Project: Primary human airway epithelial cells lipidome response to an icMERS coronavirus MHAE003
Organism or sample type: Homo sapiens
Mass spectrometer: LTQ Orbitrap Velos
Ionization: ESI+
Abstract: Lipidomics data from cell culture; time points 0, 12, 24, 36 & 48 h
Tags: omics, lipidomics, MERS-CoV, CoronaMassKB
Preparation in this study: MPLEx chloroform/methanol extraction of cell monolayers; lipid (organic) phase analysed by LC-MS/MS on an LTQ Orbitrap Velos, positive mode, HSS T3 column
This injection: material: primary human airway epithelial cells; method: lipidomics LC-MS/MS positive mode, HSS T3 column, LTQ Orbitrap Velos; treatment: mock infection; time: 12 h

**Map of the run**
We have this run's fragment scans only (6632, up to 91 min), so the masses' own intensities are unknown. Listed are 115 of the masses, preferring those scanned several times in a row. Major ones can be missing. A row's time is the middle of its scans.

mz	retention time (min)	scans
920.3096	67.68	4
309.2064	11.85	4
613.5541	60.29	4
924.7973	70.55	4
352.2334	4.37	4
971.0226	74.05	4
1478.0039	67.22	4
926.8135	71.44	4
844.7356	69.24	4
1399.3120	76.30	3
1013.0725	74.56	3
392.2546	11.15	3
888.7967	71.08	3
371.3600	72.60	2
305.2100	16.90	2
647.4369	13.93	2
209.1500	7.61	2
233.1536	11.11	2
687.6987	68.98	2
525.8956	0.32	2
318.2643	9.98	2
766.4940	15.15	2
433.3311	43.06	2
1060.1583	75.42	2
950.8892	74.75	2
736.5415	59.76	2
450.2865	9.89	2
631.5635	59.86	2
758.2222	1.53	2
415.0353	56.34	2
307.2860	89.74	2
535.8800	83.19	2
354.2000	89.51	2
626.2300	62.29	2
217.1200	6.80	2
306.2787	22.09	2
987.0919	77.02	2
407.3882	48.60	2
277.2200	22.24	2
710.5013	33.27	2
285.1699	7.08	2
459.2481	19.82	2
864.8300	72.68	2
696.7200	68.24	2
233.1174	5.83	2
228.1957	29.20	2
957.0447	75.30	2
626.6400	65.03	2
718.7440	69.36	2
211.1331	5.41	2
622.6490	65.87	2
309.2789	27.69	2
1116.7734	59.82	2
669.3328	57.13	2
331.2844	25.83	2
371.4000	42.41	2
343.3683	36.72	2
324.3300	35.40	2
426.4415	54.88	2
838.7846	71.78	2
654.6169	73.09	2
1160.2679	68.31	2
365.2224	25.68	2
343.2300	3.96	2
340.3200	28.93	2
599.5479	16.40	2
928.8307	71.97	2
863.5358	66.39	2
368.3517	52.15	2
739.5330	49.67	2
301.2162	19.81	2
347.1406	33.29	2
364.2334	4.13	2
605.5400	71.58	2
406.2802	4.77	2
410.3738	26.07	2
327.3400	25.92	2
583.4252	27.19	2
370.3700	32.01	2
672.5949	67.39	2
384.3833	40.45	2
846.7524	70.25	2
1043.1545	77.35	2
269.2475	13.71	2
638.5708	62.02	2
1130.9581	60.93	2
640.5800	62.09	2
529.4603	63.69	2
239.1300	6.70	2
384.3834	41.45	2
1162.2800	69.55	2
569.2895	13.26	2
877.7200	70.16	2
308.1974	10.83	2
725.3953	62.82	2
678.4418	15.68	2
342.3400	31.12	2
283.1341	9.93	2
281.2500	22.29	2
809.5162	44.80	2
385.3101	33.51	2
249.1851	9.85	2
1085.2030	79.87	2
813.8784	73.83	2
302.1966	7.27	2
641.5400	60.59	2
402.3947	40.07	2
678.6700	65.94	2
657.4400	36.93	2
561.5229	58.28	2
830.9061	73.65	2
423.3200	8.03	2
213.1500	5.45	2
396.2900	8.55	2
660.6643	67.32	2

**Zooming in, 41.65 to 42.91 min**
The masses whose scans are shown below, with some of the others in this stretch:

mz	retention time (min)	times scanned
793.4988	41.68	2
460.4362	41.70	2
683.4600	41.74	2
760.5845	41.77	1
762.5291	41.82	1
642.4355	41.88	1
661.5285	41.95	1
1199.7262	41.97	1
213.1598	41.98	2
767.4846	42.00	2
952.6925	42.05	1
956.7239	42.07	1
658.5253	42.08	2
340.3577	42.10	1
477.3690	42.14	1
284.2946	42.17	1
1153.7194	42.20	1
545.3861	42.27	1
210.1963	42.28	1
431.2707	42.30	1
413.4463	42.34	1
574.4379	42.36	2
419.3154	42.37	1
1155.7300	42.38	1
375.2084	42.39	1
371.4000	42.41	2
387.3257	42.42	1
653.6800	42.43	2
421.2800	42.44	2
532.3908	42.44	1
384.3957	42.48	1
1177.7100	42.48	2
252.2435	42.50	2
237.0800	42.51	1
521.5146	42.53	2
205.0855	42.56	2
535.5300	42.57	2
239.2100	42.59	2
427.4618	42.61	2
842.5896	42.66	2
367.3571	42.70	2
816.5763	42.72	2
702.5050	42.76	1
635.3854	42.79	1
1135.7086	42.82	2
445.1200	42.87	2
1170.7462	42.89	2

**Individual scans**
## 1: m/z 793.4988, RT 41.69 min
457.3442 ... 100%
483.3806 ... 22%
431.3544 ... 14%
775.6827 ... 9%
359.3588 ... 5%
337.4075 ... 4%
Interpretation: Best ion formula, uncertain: C42H75NaO10P+. Another ion of the same compound would help confirm this.

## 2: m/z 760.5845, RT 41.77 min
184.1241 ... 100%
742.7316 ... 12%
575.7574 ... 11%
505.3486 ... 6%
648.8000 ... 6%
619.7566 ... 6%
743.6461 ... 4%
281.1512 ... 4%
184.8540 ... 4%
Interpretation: Best ion formula, uncertain: C42H83NO8P+.

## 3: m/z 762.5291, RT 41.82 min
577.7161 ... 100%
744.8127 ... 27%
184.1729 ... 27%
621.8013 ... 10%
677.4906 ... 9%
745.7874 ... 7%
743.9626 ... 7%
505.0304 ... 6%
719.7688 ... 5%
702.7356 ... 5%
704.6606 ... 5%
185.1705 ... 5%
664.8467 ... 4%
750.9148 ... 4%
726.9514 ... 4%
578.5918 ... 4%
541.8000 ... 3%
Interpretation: Best ion formula, uncertain: C40H77NO10P+. A better scan would help confirm this. Some main peaks are unassigned, so the spectrum may be mixed.

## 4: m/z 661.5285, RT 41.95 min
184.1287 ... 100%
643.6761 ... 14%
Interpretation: Best ion formula, uncertain: C36H74N2O6P+. A better scan would help confirm this. Some main peaks are unassigned, so the spectrum may be mixed.

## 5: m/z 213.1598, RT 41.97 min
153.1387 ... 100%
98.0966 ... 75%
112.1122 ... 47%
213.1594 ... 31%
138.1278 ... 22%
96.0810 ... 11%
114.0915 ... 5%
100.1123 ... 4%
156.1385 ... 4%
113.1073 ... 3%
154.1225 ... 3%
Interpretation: Likely formula C11H20N2O2 ([M+H]+, ion C11H21N2O2+).

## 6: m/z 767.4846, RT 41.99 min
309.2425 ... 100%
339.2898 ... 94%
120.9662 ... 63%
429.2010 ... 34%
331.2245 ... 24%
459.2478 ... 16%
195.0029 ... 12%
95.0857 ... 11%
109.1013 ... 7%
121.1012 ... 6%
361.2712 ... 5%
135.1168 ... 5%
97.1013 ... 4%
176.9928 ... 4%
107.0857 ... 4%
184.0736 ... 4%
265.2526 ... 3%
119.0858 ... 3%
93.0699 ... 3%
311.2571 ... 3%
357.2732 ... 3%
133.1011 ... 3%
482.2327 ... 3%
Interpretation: Likely formula C40H73O10P ([M+Na]+, ion C40H73NaO10P+).

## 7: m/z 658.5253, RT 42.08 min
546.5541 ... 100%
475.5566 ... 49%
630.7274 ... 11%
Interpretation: Likely inorganic or metal-containing ion. A better scan would help confirm this.

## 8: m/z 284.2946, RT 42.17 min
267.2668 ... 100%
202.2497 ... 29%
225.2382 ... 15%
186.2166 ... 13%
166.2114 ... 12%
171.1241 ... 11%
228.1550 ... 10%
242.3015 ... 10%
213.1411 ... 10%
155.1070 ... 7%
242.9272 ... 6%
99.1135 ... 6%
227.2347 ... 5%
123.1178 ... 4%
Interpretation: Fragments: 267.2668 C18H35O+, 123.1178 C9H15+. Composition C18H38NO+; not identified further. Some main peaks are unassigned, so the spectrum may be mixed.

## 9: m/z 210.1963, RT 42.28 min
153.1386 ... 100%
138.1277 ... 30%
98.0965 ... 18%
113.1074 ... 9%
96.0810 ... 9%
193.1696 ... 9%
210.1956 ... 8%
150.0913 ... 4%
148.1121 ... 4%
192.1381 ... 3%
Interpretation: Likely formula C12H23N3 ([M+H]+, ion C12H24N3+).

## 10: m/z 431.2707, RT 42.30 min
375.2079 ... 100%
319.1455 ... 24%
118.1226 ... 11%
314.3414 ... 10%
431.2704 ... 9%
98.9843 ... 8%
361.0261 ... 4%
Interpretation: Neutral losses: C4H8 to 375.2079. Low-mass fragments fit 118.1226 C6H16NO+. No confident formula. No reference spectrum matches.

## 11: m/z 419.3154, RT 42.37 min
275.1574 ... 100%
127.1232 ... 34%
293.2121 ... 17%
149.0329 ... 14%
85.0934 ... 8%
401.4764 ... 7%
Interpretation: Best ion formula, uncertain: C26H43O4+. A better scan would help confirm this. Some main peaks are unassigned, so the spectrum may be mixed.

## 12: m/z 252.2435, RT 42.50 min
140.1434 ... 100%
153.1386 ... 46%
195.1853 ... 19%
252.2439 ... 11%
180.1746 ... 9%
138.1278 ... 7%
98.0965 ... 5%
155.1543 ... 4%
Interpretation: Peaks explained: 195.1853 C12H23N2+, 153.1386 C9H17N2+, 140.1434 C9H18N+. Likely formula C15H29N3 ([M+H]+, ion C15H30N3+).

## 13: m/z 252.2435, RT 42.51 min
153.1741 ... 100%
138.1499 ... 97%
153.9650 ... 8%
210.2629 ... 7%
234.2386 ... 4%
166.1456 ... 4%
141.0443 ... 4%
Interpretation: Composition C15H30N3+; not identified further. A better scan would help confirm this. Some main peaks are unassigned, so the spectrum may be mixed.

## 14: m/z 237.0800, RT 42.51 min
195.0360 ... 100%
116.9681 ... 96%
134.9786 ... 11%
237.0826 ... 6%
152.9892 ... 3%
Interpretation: Likely inorganic or metal-containing ion.

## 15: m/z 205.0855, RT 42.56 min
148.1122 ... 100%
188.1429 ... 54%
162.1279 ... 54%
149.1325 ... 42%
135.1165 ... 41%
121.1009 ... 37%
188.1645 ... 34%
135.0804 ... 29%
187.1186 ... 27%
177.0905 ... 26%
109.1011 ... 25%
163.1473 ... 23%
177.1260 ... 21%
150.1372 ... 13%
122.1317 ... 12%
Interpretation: Neutral losses: CO to 177.0905. Composition C12H13O3+; not identified further. A better scan would help confirm this.

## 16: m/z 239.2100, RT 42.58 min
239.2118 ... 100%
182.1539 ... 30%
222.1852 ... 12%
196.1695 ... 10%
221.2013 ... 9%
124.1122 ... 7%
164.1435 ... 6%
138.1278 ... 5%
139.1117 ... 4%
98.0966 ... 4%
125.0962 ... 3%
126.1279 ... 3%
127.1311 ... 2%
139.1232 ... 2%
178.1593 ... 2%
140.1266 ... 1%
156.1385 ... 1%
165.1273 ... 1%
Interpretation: Fragment formulas: 222.1852 C14H24NO+, 221.2013 C14H25N2+, 196.1695 C12H22NO+, 182.1539 C11H20NO+. Composition C14H27N2O+; not identified further.

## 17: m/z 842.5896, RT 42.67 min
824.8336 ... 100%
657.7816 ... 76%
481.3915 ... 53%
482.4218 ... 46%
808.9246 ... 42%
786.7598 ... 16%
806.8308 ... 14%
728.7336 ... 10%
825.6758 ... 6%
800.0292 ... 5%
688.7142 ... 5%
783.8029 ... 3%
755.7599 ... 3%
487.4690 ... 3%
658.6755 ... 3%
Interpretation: Best ion formula, uncertain: C46H85NO10P+. Some main peaks are unassigned, so the spectrum may be mixed.

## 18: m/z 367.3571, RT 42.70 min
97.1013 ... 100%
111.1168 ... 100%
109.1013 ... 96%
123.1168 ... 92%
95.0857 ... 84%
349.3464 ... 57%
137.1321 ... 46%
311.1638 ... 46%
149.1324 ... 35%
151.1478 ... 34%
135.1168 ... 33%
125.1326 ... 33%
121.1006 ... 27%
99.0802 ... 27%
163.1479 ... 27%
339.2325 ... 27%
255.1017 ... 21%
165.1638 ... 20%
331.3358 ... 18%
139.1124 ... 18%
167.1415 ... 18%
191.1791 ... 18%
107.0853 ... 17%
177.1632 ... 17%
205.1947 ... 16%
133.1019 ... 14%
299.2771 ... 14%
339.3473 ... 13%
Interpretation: Lipid FA 24:1 (C24H46O2, [M+H]+); chains and positions are not fixed.

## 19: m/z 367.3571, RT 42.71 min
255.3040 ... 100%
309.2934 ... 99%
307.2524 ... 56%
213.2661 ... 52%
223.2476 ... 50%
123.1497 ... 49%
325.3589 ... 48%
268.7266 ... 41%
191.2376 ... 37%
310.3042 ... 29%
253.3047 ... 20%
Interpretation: A weak lead: FA 24:1, C24H46O2, [M+H]+. Some main peaks are unassigned, so the spectrum may be mixed.

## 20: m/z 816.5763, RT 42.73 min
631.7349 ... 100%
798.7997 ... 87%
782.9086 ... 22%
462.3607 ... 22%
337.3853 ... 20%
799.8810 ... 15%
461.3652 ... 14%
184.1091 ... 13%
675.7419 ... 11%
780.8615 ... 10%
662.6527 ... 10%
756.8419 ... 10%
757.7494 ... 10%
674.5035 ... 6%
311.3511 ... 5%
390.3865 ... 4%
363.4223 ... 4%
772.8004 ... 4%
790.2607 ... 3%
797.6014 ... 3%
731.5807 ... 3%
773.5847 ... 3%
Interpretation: Best ion formula, uncertain: C44H83NO10P+. A better scan would help confirm this. Some main peaks are unassigned, so the spectrum may be mixed.

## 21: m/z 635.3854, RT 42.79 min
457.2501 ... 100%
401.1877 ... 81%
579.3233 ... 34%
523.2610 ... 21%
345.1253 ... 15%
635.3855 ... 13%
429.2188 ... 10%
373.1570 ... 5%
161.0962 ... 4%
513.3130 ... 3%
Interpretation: Neutral losses: C4H8 to 579.3233. Formula candidates: C39H56O5P+, score 0.17. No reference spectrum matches.

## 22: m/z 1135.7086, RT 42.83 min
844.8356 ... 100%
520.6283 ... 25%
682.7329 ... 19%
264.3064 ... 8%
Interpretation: Best ion formula, uncertain: C57H103N2O20+. A better scan would help confirm this. Some main peaks are unassigned, so the spectrum may be mixed.

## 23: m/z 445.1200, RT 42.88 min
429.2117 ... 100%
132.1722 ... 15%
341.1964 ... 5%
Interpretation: Likely siloxane background ion. A better scan would help confirm this.

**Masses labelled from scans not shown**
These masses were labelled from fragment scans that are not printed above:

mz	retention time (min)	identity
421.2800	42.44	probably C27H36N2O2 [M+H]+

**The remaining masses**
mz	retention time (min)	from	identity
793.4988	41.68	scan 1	tentatively C42H75NaO10P+
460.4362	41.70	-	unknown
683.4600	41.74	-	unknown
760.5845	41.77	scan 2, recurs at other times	tentatively C42H83NO8P+ (perhaps background, or a peak's tail)
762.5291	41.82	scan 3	tentatively C40H77NO10P+ (the spectrum may be mixed)
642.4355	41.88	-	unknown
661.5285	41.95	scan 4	tentatively C36H74N2O6P+ (the spectrum may be mixed)
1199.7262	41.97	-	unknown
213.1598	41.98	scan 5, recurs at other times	probably C11H20N2O2 [M+H]+ (perhaps background, or a peak's tail)
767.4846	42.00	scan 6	probably C40H73O10P [M+Na]+
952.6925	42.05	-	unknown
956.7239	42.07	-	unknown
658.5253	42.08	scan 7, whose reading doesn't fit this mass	unknown
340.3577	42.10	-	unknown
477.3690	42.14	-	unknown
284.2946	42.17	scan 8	probably C18H38NO+ (the spectrum may be mixed)
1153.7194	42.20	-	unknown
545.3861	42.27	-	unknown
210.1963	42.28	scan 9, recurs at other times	probably C12H23N3 [M+H]+ (perhaps background, or a peak's tail)
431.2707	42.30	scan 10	unknown
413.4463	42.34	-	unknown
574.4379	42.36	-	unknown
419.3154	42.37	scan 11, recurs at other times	tentatively C26H43O4+ (the spectrum may be mixed) (perhaps background, or a peak's tail)
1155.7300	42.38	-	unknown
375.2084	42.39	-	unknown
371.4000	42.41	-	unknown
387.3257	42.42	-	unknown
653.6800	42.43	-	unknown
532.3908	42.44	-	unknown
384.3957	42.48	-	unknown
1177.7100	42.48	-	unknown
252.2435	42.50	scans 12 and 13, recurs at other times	probably C15H29N3 [M+H]+ (perhaps background, or a peak's tail)
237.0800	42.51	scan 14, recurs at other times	probably an inorganic or metal-containing ion (perhaps background, or a peak's tail)
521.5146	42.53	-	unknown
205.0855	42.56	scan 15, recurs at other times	probably C12H13O3+ (perhaps background, or a peak's tail)
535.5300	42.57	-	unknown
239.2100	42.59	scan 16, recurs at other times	C14H27N2O+ (perhaps background, or a peak's tail)
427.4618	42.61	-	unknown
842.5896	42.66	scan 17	tentatively C46H85NO10P+ (the spectrum may be mixed)
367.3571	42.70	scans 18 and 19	FA 24:1, C24H46O2 [M+H]+
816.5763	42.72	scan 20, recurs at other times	tentatively C44H83NO10P+ (the spectrum may be mixed) (perhaps background, or a peak's tail)
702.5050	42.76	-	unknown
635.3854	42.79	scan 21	unknown
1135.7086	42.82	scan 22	tentatively C57H103N2O20+ (the spectrum may be mixed)
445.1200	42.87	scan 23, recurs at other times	probably a siloxane background ion (perhaps background, or a peak's tail)
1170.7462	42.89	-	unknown